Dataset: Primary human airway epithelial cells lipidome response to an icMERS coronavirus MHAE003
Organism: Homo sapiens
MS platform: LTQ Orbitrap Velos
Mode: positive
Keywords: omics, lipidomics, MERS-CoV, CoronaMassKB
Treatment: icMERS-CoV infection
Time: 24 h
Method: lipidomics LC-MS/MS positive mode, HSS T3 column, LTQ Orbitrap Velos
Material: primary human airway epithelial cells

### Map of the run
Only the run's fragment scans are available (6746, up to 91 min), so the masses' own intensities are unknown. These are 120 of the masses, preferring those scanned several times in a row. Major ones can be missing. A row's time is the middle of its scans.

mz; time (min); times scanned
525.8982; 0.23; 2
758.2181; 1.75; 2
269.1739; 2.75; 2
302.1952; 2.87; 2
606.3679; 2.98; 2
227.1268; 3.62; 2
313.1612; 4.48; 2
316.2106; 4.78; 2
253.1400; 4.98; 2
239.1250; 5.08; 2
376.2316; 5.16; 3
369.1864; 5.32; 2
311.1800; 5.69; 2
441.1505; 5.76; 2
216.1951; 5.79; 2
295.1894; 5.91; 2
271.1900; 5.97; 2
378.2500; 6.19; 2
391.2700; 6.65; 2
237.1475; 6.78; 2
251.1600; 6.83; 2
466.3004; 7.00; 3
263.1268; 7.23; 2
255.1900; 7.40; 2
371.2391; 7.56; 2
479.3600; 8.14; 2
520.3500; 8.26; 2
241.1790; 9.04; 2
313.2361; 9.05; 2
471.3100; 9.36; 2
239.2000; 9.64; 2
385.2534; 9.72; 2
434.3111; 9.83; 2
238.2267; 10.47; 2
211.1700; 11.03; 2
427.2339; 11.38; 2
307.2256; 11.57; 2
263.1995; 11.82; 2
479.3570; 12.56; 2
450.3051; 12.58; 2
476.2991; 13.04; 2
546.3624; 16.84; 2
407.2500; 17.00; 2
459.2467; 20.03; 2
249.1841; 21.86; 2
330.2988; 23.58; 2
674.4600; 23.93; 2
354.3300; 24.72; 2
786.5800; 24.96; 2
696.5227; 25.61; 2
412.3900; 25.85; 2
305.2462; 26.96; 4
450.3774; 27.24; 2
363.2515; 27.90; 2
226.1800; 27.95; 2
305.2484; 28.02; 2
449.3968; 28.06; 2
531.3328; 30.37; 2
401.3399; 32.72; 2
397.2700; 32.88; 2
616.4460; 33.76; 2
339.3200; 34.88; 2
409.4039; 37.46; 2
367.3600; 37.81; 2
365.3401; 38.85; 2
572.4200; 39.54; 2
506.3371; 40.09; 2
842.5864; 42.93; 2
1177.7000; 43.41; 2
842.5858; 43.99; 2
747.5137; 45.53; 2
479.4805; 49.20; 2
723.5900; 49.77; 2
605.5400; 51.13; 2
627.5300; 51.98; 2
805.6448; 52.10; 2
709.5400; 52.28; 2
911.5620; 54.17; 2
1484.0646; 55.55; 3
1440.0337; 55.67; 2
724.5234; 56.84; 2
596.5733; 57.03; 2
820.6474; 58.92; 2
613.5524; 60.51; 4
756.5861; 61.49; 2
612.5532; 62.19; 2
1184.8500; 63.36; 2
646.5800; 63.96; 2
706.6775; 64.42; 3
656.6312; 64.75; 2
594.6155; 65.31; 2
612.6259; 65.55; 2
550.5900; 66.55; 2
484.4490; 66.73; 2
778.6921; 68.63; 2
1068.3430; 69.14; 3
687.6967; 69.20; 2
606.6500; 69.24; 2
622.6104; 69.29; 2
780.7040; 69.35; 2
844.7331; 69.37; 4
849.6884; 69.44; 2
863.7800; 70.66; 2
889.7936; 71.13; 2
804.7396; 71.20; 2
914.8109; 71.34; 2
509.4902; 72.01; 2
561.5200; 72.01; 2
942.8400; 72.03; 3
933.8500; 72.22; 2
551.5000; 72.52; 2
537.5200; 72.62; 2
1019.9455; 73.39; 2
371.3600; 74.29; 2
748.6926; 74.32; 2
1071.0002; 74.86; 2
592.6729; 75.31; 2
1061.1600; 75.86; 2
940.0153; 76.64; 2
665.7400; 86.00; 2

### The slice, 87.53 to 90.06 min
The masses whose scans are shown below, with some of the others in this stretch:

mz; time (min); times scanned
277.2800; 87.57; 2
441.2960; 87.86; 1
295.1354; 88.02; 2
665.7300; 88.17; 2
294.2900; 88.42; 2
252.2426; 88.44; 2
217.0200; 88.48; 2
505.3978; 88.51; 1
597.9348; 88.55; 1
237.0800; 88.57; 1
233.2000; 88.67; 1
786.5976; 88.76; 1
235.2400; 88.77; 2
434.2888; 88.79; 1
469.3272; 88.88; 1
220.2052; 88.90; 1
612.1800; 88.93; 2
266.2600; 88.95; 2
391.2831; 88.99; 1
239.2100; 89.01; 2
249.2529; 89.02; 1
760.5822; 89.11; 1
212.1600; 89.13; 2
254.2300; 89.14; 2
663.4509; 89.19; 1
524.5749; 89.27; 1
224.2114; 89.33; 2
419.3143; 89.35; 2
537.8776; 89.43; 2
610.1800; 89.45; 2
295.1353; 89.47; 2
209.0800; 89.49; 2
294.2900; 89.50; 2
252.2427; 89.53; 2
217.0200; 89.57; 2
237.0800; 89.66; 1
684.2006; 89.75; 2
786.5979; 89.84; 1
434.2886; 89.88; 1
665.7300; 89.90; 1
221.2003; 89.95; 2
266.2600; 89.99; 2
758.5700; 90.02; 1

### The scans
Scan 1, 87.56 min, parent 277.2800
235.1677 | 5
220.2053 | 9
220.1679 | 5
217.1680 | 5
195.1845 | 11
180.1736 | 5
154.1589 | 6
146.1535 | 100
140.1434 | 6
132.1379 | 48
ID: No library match. Formula: undetermined.

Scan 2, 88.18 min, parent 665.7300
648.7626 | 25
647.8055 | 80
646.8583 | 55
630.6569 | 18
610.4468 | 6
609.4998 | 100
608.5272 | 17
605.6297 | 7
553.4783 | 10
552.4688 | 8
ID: Likely inorganic or metal-containing ion. (p = 0.80)

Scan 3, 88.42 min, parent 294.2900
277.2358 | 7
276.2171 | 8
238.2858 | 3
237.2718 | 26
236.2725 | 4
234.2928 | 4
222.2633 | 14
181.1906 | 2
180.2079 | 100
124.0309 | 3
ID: Ion formula C18H36N3+; adduct and structure open. This scan alone may not settle the call. Much of the strong signal is not assigned to this ion.

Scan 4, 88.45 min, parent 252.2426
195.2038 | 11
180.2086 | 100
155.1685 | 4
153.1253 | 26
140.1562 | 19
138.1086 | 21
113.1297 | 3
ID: Ion formula C15H30N3+; adduct and structure open. This scan alone may not settle the call. Much of the strong signal is not assigned to this ion.

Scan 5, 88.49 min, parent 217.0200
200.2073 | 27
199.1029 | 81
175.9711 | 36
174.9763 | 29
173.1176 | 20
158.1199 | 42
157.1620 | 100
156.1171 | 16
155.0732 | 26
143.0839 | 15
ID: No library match. Formula: undetermined.

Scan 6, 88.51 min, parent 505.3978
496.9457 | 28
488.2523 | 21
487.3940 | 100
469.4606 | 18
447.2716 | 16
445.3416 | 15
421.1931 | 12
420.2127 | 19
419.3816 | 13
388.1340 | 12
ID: Best ion formula, uncertain: C30H53N2O4+.

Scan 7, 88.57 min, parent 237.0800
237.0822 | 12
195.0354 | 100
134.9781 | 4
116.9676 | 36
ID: Likely inorganic or metal-containing ion. (p = 0.93)

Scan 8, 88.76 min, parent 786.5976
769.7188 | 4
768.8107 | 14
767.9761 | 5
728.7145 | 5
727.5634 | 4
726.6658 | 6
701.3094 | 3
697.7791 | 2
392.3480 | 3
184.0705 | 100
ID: Best ion formula, uncertain: C44H85NO8P+.

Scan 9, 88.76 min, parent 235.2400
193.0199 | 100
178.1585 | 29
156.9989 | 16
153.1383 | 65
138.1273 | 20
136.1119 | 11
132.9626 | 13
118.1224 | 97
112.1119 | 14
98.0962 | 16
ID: Possibly a dimer of the ion at 118.1224. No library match. Formula: undetermined.

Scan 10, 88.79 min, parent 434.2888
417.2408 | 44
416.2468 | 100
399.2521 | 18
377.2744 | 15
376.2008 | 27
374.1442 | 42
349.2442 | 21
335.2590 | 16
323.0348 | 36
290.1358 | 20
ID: Best ion formula, uncertain: C25H40NO5+. This scan alone may not settle the call. Much of the strong signal is not assigned to this ion.

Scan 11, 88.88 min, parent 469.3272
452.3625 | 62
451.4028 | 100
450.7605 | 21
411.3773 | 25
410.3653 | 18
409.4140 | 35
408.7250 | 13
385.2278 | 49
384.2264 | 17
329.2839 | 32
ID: Best ion formula, uncertain: C28H46NaO4+. This scan alone may not settle the call.

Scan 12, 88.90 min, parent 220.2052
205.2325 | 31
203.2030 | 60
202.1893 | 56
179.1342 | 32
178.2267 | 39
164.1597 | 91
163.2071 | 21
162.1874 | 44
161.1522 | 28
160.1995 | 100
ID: Best ion formula, uncertain: C15H26N+. This scan alone may not settle the call. Much of the strong signal is not assigned to this ion.

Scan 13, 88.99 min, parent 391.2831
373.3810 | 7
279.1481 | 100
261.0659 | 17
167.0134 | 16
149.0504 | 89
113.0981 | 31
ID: Best ion formula, uncertain: C24H39O4+. This scan alone may not settle the call. Much of the strong signal is not assigned to this ion.

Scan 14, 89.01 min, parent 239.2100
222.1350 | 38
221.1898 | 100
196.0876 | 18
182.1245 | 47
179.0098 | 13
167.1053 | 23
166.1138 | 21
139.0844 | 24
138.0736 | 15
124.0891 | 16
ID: Ion formula C14H27N2O+; adduct and structure open. This scan alone may not settle the call. Much of the strong signal is not assigned to this ion.

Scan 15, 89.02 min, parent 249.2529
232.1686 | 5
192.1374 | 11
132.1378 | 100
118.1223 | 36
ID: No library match. Formula: undetermined. Small ions: 132.1378 C7H18NO+, 118.1223 C6H16NO+.

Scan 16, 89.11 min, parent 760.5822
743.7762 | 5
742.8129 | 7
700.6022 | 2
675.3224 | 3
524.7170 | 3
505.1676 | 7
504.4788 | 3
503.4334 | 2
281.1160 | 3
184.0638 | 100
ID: Ion formula C42H83NO8P+; adduct and structure open. (p = 0.94) Class: Glycerophospholipids.

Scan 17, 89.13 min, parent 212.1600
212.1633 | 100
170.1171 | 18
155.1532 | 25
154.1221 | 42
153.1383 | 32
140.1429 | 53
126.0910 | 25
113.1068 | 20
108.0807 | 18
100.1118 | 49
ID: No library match. Formula: undetermined. Small ions: 100.1118 C6H14N+.

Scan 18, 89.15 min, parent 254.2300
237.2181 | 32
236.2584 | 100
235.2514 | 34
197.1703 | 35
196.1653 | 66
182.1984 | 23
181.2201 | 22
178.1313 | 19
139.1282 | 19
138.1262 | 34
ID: Best ion formula, uncertain: C15H29N2O+. The selected precursor is its M+1 isotope peak.

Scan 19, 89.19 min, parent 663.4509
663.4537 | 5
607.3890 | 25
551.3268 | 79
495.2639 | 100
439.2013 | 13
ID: Likely Tris(2,4-di-tert-butylphenyl)phosphate, CC(C)(C)c1ccc(OP(=O)(Oc2ccc(C(C)(C)C)cc2C(C)(C)C)Oc2ccc(C(C)(C)C)cc2C(C)(C)C)c(C(C)(C)C)c1 (C42H63O4P, [M+H]+). (p = 0.80). Class: Organic phosphoric acids and derivatives.
Candidates for C42H63O4P [M+H]+, with the chance of each:
- Tris(2,4-di-tert-butylphenyl)phosphate, CC(C)(C)c1ccc(OP(=O)(Oc2ccc(C(C)(C)C)cc2C(C)(C)C)Oc2ccc(C(C)(C)C)cc2C(C)(C)C)c(C(C)(C)C)c1 (80%)
- tris(3,5-ditert-butylphenyl) phosphate, CC(C)(C)c1cc(OP(=O)(Oc2cc(C(C)(C)C)cc(C(C)(C)C)c2)Oc2cc(C(C)(C)C)cc(C(C)(C)C)c2)cc(C(C)(C)C)c1 (4%)
- none of these (16%)
Annotated peaks:
- 439.2013 = C26H32O4P+
- 495.2639 = C30H40O4P+
- 551.3268 = C34H48O4P+
- 607.3890 = C38H56O4P+ loss of C4H8
- 663.4537 = precursor

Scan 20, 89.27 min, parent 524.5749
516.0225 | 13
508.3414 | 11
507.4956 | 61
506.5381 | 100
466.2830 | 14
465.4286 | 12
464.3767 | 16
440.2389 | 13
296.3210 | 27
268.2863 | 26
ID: Best ion formula, uncertain: C35H74NO+.

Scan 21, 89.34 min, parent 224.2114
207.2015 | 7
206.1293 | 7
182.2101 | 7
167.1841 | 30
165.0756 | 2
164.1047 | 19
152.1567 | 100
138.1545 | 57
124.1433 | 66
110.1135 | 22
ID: Ion formula C13H26N3+; adduct and structure open. This scan alone may not settle the call. Much of the strong signal is not assigned to this ion.

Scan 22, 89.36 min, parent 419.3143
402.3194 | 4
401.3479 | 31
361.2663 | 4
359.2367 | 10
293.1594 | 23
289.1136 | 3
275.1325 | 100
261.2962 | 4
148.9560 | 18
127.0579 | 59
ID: Best ion formula, uncertain: C26H43O4+. This scan alone may not settle the call. Much of the strong signal is not assigned to this ion.

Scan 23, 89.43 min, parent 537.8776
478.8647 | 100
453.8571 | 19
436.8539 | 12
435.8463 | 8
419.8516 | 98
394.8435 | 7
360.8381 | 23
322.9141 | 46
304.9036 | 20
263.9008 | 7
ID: Likely inorganic or metal-containing ion. (p = 0.80)

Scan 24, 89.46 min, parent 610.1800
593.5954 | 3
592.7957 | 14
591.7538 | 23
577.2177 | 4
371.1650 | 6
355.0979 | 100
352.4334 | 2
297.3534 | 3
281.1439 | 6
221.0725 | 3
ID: Likely siloxane background ion. This scan alone may not settle the call. (p = 0.93)

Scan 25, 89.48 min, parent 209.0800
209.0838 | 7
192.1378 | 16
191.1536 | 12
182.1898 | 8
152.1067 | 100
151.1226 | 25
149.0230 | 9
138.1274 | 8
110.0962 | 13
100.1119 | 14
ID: Best ion formula, uncertain: C11H13O4+. This scan alone may not settle the call.

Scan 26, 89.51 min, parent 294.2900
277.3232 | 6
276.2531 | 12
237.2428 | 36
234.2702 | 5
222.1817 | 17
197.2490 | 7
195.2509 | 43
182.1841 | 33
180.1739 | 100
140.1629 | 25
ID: Ion formula C18H36N3+; adduct and structure open. This scan alone may not settle the call.

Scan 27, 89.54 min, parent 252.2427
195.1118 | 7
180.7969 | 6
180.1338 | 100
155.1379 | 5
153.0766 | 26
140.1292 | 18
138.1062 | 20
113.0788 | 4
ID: Ion formula C15H30N3+; adduct and structure open. This scan alone may not settle the call. Much of the strong signal is not assigned to this ion.

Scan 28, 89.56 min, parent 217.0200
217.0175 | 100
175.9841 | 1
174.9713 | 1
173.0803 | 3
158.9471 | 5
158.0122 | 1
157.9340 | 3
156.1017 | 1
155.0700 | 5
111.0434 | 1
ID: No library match. Formula: undetermined.

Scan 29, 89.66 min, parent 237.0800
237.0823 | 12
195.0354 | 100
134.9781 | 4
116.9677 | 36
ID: Likely inorganic or metal-containing ion. (p = 0.93)

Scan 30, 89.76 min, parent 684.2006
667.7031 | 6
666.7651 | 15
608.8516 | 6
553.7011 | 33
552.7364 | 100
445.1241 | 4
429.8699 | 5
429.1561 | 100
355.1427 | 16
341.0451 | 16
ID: Likely siloxane background ion. This scan alone may not settle the call. (p = 0.93)

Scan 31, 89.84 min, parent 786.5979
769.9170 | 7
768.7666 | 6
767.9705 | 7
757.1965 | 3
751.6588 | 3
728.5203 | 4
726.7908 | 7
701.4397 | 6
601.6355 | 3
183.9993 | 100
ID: Best ion formula, uncertain: C44H85NO8P+. (p = 0.89). Class: Glycerophospholipids.
Annotated peaks:
- 183.9993 = C3H7NO6P+

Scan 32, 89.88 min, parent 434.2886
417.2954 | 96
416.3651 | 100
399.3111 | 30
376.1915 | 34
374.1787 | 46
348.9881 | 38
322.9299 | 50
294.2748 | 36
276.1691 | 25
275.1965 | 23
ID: Best ion formula, uncertain: C25H40NO5+. Much of the strong signal is not assigned to this ion.

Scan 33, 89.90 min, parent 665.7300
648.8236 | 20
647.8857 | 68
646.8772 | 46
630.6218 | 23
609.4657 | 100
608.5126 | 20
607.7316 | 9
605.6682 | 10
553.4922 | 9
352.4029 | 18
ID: Likely inorganic or metal-containing ion. (p = 0.65)

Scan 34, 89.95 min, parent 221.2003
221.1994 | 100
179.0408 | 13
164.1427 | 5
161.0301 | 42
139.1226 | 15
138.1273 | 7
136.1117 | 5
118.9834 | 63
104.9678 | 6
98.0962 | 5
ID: Best ion formula, uncertain: C14H25N2+. This ion alone may not settle the call.

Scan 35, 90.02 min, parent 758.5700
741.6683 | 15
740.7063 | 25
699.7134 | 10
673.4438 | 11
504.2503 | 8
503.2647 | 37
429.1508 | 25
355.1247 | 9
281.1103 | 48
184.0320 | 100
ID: Best ion formula, uncertain: C42H81NO8P+. This scan alone may not settle the call.

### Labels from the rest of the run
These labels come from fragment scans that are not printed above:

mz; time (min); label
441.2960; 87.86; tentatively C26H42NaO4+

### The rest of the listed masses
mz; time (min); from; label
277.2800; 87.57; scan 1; unknown
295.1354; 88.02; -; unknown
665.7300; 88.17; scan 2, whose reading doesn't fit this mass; unknown
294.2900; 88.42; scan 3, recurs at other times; probably C18H36N3+ (the spectrum may be mixed) (perhaps background, or a peak's tail)
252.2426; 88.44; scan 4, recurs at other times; probably C15H30N3+ (the spectrum may be mixed) (perhaps background, or a peak's tail)
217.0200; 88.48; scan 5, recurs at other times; unknown (perhaps background, or a peak's tail)
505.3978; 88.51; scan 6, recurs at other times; tentatively C30H53N2O4+ (perhaps background, or a peak's tail)
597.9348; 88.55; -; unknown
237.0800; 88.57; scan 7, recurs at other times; probably an inorganic or metal-containing ion (perhaps background, or a peak's tail)
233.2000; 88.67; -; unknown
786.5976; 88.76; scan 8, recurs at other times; tentatively C44H85NO8P+ (perhaps background, or a peak's tail)
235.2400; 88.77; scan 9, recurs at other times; unknown (perhaps background, or a peak's tail)
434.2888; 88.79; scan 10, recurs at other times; tentatively C25H40NO5+ (the spectrum may be mixed) (perhaps background, or a peak's tail)
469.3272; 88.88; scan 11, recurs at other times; tentatively C28H46NaO4+ (perhaps background, or a peak's tail)
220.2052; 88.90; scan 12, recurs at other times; tentatively C15H26N+ (the spectrum may be mixed) (perhaps background, or a peak's tail)
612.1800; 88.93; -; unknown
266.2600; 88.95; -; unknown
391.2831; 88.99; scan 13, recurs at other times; tentatively C24H39O4+ (the spectrum may be mixed) (perhaps background, or a peak's tail)
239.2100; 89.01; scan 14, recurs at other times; probably C14H27N2O+ (the spectrum may be mixed) (perhaps background, or a peak's tail)
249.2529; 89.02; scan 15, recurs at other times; unknown (perhaps background, or a peak's tail)
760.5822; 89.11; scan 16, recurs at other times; C42H83NO8P+ (perhaps background, or a peak's tail)
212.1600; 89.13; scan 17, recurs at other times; unknown (perhaps background, or a peak's tail)
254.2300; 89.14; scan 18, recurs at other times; perhaps an isotope peak of C15H29N2O+ (perhaps background, or a peak's tail)
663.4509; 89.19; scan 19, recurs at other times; likely Tris(2,4-di-tert-butylphenyl)phosphate, C42H63O4P [M+H]+, usually a lab contaminant (perhaps background, or a peak's tail)
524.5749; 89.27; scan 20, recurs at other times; tentatively C35H74NO+ (perhaps background, or a peak's tail)
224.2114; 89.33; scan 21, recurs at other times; probably C13H26N3+ (the spectrum may be mixed) (perhaps background, or a peak's tail)
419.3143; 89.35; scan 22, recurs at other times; tentatively C26H43O4+ (the spectrum may be mixed) (perhaps background, or a peak's tail)
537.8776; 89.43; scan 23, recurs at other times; probably an inorganic or metal-containing ion (perhaps background, or a peak's tail)
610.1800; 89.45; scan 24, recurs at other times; probably a siloxane background ion (perhaps background, or a peak's tail)
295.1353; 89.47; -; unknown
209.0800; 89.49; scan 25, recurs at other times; tentatively C11H13O4+ (perhaps background, or a peak's tail)
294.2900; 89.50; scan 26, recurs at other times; probably C18H36N3+ (perhaps background, or a peak's tail)
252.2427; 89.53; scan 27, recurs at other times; probably C15H30N3+ (the spectrum may be mixed) (perhaps background, or a peak's tail)
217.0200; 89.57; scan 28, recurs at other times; unknown (perhaps background, or a peak's tail)
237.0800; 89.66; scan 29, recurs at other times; probably an inorganic or metal-containing ion (perhaps background, or a peak's tail)
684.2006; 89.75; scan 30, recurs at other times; probably a siloxane background ion (perhaps background, or a peak's tail)
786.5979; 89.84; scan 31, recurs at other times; tentatively C44H85NO8P+ (perhaps background, or a peak's tail)
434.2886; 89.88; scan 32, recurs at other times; tentatively C25H40NO5+ (the spectrum may be mixed) (perhaps background, or a peak's tail)
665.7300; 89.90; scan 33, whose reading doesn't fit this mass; unknown
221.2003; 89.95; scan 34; tentatively C14H25N2+
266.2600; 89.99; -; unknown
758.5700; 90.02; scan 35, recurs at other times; tentatively C42H81NO8P+ (perhaps background, or a peak's tail)